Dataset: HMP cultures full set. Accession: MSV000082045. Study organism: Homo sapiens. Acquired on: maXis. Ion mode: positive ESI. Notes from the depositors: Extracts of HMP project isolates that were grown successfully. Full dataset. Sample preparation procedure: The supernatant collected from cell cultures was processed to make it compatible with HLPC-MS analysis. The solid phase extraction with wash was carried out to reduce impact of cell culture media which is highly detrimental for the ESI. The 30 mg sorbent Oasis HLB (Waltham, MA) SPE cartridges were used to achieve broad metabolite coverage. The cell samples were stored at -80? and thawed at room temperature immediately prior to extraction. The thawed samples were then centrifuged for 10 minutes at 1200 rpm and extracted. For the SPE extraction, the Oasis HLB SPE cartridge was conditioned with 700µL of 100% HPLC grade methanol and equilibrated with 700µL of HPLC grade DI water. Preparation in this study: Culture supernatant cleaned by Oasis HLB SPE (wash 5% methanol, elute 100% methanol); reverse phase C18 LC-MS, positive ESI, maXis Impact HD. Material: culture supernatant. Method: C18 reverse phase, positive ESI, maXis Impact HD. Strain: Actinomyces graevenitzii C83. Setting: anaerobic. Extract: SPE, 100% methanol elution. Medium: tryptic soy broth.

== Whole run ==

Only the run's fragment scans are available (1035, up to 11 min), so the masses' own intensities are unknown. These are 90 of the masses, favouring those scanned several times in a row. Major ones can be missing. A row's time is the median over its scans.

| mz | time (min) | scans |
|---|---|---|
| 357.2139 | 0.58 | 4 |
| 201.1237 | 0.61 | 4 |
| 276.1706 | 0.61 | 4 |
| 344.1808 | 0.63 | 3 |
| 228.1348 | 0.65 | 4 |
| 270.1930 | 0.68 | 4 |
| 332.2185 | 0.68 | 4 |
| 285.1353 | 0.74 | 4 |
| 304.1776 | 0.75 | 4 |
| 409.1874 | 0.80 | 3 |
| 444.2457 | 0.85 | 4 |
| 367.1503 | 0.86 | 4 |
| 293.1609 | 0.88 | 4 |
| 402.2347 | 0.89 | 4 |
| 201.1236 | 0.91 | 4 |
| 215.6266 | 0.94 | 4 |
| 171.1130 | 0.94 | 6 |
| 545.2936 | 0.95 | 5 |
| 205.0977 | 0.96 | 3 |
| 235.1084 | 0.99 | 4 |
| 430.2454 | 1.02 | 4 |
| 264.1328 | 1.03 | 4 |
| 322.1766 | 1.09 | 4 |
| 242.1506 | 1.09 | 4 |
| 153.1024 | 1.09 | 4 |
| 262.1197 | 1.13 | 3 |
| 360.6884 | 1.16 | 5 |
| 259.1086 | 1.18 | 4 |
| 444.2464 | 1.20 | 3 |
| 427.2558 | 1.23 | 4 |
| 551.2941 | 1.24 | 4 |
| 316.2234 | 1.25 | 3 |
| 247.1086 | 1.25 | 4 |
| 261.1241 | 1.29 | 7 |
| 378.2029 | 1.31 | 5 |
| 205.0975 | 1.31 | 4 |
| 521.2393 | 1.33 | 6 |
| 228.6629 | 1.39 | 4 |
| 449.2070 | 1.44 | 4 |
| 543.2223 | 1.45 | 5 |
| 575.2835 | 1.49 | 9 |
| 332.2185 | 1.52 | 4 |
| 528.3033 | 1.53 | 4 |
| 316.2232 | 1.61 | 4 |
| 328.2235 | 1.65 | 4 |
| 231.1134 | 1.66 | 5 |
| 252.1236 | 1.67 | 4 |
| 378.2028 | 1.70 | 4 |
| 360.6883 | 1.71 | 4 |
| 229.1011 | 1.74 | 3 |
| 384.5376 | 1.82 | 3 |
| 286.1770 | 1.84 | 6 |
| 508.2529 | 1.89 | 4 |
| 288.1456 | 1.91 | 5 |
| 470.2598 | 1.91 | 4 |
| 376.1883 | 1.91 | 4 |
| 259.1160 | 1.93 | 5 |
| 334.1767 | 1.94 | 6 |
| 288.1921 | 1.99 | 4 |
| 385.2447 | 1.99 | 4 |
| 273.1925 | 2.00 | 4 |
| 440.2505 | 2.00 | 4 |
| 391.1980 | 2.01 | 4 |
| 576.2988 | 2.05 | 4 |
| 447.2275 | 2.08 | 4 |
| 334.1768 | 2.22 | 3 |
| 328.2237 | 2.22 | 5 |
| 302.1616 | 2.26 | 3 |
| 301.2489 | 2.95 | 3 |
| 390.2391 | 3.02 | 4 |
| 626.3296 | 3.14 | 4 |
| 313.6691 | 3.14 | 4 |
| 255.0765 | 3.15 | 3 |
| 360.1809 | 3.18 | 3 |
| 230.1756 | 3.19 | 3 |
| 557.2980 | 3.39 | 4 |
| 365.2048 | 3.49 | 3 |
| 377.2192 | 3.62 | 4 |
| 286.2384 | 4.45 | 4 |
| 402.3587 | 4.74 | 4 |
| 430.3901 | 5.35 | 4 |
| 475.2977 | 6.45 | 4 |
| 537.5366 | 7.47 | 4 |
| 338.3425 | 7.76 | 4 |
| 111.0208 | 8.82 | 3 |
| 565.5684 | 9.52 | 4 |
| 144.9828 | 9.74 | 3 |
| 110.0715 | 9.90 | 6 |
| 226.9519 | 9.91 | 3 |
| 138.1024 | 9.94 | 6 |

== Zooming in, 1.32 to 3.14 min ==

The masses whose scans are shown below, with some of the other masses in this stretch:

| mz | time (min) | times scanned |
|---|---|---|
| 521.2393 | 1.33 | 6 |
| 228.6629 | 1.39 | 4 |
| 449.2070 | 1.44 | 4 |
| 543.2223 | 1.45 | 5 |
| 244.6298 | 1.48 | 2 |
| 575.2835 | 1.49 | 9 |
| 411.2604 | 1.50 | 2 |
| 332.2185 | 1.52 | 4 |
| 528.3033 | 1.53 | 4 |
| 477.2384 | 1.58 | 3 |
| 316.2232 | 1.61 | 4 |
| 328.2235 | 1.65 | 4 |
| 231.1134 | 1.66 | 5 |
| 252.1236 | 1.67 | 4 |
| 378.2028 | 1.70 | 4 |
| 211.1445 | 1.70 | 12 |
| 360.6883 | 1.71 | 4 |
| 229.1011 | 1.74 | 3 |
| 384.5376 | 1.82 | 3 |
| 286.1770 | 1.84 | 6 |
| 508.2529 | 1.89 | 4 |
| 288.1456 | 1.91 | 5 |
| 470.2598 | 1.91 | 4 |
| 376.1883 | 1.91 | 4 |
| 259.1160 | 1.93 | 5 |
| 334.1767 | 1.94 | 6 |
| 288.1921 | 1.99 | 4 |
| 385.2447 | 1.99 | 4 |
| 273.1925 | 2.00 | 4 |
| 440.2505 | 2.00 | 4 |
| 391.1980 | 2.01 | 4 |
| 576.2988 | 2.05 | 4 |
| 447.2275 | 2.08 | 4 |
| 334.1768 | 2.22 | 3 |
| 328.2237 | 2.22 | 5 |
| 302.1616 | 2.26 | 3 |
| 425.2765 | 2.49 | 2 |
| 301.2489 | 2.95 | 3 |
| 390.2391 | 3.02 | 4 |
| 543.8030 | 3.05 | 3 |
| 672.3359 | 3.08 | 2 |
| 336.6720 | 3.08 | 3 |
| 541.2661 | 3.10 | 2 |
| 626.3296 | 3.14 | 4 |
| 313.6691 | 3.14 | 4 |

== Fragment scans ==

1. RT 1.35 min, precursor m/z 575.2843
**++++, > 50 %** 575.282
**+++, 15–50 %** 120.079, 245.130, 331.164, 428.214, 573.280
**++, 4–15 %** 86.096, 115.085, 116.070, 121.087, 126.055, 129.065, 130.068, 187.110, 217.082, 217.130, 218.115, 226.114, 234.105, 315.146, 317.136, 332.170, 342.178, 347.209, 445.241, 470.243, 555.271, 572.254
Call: [M+H]+ of C27H38N6O8; a weak lead is NC(=O)CCC(NC(=O)C1CCCN1C(=O)C1CCCN1C(=O)C(N)Cc1ccccc1)C(=O)NC(CO)C(=O)O or something close to it. A better scan would help confirm this. Confidence 0.62.

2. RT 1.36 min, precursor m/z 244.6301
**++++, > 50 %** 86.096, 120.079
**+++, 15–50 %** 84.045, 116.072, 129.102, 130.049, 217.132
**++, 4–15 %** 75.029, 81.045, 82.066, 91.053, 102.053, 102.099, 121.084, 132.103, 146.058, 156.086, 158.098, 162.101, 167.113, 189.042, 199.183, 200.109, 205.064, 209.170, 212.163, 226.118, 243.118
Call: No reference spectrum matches. No formula scored well.

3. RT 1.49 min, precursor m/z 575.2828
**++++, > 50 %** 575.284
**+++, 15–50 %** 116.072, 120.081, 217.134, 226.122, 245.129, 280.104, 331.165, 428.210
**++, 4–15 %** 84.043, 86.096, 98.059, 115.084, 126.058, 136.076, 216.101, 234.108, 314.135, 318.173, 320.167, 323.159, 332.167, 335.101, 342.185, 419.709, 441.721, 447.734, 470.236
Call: [M+H]+ of C27H38N6O8; a weak lead is NC(=O)CCC(NC(=O)C1CCCN1C(=O)C1CCCN1C(=O)C(N)Cc1ccccc1)C(=O)NC(CO)C(=O)O or something close to it. Confidence 0.65. Likely class: Polypeptides. A better scan would help confirm this.

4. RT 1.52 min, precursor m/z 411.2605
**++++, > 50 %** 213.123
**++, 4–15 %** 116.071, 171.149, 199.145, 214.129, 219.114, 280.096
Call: Likely CC(C)C(N)C(=O)NC(C(=O)N1CCCC1C(=O)N1CCCC1C(=O)O)C(C)C or a close isomer (C20H34N4O5, [M+H]+). Confidence 0.76. Likely class: Polypeptides.

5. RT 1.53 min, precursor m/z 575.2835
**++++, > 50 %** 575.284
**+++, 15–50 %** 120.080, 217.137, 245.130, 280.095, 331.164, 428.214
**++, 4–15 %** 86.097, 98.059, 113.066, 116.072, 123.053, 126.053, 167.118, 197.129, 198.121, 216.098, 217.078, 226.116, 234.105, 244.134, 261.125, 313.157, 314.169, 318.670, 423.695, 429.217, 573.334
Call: Likely NC(=O)CCC(NC(=O)C1CCCN1C(=O)C1CCCN1C(=O)C(N)Cc1ccccc1)C(=O)NC(CO)C(=O)O or a close isomer (C27H38N6O8, [M+H]+). Confidence 0.72. Likely class: Polypeptides.

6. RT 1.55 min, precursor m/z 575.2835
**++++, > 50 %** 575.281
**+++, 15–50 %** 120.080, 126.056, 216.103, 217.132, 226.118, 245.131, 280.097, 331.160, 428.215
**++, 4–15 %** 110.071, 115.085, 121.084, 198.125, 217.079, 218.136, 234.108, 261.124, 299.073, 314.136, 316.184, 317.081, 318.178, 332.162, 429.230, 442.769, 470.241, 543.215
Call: Likely NC(=O)CCC(NC(=O)C1CCCN1C(=O)C1CCCN1C(=O)C(N)Cc1ccccc1)C(=O)NC(CO)C(=O)O or a close isomer (C27H38N6O8, [M+H]+). Confidence 0.71.

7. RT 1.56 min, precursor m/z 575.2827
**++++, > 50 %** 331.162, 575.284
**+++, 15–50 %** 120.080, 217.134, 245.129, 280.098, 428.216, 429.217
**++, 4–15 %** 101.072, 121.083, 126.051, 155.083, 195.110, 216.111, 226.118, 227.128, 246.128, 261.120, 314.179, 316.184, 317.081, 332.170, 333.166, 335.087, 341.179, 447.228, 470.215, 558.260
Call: Fragments: 331.162 C13H23N4O6+, 280.098 C17H14NO3+, 245.129 C14H17N2O2+, 120.080 C8H10N+. Likely NC(=O)CCC(NC(=O)C1CCCN1C(=O)C1CCCN1C(=O)C(N)Cc1ccccc1)C(=O)NC(CO)C(=O)O or a close isomer (C27H38N6O8, [M+H]+). Confidence 0.71. Likely class: Polypeptides.

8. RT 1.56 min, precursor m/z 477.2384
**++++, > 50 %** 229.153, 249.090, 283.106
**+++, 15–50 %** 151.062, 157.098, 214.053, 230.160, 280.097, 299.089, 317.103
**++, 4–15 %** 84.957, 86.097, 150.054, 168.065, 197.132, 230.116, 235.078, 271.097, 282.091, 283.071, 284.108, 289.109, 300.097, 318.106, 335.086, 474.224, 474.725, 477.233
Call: Assigned ions: 280.097 C9H18N3O5S+, 229.153 C11H21N2O3+, 214.053 C9H12NO3S+, 151.062 C6H7N4O+. C20H37N4O7S+; most likely C20H36N4O7S as [M+H]+. No structure assigned. Confidence 0.71.

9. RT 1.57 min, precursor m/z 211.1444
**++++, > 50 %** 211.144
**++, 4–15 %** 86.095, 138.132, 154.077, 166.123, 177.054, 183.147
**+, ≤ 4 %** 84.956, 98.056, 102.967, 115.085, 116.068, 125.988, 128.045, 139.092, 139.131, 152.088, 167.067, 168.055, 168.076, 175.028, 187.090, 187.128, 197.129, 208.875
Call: Assigned ions: 197.129 C10H17N2O2+, 166.123 C10H16NO+. C11H19N2O2+; most likely C11H18N2O2 as [M+H]+. No structure assigned.

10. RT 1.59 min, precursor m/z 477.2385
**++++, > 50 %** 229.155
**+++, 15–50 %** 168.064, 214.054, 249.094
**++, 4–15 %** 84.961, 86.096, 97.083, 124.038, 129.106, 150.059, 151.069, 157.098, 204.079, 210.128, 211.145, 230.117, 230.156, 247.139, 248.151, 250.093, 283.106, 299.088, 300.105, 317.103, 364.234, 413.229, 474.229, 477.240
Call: C20H37N4O7S+; most likely C20H36N4O7S as [M+H]+. No structure assigned. Confidence 0.71.

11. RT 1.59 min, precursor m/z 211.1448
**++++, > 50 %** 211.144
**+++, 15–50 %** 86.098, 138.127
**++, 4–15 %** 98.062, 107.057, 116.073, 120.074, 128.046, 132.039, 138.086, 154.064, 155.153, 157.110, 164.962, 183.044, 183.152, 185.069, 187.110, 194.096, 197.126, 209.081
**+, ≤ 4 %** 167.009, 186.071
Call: Peaks explained: 155.153 C9H19N2+, 138.127 C9H16N+. C11H19N2O2+; most likely C11H18N2O2 as [M+H]+. No structure assigned.

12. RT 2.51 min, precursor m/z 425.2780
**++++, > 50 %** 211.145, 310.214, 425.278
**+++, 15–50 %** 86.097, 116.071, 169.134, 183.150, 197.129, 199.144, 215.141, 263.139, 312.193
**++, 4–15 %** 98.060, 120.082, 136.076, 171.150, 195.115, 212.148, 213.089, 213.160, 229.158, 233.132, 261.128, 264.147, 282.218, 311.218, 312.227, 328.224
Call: C21H37N4O5+; most likely C21H36N4O5 as [M+H]+. No structure assigned. Confidence 0.96.
Chance of each structure for C21H36N4O5 [M+H]+: CC(C)CC(N)C(=O)N1CCCC1C(=O)NC(C(=O)N1CCCC1C(=O)O)C(C)C (in silico), p=14%; CCC(C)C(N)C(=O)N1CCCC1C(=O)NC(C(=O)N1CCCC1C(=O)O)C(C)C (in silico), p=4%; other, p=82%

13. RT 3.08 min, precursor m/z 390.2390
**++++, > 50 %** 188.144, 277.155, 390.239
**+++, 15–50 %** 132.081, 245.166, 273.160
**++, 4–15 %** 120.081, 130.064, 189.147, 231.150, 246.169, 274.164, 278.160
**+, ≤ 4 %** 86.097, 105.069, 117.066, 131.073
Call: Fragment formulas: 277.155 C15H21N2O3+, 273.160 C16H21N2O2+, 188.144 C13H18N+. Ion formula probably C21H32N3O4+. Confidence 0.78.

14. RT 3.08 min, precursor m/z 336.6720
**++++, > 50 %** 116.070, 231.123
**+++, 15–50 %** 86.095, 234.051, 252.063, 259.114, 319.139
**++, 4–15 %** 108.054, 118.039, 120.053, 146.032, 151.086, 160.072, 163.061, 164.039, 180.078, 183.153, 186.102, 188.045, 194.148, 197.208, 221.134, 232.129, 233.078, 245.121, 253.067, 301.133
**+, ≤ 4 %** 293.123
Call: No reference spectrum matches. No formula scored well. Small ions: 116.070 C5H10NO2+, 86.095 C5H12N+.

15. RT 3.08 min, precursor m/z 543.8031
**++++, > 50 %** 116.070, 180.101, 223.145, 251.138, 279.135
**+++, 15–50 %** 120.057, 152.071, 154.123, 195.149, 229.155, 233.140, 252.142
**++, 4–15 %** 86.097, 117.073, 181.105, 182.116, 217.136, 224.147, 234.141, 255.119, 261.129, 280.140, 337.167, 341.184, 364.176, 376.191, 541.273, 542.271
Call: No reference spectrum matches. No formula scored well. Small ions: 116.070 C5H10NO2+, 86.097 C5H12N+.

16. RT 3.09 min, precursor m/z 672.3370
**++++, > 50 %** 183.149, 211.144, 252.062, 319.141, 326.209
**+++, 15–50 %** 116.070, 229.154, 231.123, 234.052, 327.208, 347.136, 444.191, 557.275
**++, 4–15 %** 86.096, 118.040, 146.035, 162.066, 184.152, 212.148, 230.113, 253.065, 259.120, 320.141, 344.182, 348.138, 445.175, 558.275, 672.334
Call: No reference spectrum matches. No formula scored well. Small ions: 116.070 C5H10NO2+, 86.096 C5H12N+.

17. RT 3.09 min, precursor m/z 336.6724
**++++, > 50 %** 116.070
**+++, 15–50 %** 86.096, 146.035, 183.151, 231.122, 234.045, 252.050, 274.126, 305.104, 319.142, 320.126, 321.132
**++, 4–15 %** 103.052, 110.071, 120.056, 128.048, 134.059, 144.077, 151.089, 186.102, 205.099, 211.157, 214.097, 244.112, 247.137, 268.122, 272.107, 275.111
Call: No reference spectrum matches. No formula scored well. Small ions: 116.070 C5H10NO2+, 86.096 C5H12N+.

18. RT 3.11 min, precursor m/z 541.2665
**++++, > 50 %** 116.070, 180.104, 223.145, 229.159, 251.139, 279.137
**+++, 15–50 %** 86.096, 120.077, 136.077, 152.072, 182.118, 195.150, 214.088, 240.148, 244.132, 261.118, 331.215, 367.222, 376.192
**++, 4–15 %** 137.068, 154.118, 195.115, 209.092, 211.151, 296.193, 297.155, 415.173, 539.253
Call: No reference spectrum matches. No formula scored well. Small ions: 116.070 C5H10NO2+, 86.096 C5H12N+.

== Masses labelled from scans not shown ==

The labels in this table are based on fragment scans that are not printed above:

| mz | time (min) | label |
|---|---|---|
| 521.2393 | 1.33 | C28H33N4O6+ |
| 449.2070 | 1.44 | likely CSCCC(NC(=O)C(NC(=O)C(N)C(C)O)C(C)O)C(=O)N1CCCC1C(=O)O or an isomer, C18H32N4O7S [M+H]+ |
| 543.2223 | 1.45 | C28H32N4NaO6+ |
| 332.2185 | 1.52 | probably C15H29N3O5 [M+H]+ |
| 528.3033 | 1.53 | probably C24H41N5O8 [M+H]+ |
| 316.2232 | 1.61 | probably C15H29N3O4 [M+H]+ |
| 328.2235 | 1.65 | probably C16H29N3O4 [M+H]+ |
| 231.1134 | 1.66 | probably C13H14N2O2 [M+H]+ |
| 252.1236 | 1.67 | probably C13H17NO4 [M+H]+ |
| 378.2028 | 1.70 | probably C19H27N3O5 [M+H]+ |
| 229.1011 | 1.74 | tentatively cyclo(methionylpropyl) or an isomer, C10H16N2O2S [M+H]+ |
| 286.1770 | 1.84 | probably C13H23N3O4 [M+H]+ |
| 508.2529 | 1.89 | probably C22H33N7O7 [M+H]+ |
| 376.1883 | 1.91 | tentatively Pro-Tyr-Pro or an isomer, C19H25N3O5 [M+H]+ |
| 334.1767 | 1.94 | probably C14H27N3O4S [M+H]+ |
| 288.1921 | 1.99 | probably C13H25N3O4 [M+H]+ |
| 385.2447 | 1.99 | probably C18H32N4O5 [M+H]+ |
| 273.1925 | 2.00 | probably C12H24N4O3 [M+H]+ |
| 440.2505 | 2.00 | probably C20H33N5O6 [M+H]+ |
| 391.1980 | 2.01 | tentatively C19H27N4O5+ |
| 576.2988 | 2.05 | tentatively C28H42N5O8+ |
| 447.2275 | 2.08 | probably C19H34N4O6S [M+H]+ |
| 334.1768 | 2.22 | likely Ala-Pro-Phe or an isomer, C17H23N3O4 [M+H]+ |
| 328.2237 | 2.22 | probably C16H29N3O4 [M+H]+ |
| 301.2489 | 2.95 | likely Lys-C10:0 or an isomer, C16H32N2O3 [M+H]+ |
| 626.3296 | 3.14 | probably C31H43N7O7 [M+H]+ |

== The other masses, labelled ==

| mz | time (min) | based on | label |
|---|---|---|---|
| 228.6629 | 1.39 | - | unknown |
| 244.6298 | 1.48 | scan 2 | unknown |
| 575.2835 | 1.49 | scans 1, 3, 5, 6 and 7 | likely NC(=O)CCC(NC(=O)C1CCCN1C(=O)C1CCCN1C(=O)C(N)Cc1ccccc1)C(=O)NC(CO)C(=O)O or an isomer, C27H38N6O8 [M+H]+ |
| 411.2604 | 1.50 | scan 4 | likely CC(C)C(N)C(=O)NC(C(=O)N1CCCC1C(=O)N1CCCC1C(=O)O)C(C)C or an isomer, C20H34N4O5 [M+H]+ |
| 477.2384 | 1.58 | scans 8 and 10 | probably C20H36N4O7S [M+H]+ |
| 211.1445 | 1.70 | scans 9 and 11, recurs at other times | probably C11H18N2O2 [M+H]+ (perhaps background, or a peak's tail) |
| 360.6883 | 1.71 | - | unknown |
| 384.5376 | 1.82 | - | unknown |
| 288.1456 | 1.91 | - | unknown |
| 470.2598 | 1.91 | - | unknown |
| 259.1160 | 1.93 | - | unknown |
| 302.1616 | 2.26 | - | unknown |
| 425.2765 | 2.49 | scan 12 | probably C21H36N4O5 [M+H]+ |
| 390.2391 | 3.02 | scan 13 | tentatively C21H32N3O4+ |
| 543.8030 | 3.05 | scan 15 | unknown |
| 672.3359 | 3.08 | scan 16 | unknown |
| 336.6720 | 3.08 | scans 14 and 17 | unknown |
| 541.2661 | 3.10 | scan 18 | unknown |
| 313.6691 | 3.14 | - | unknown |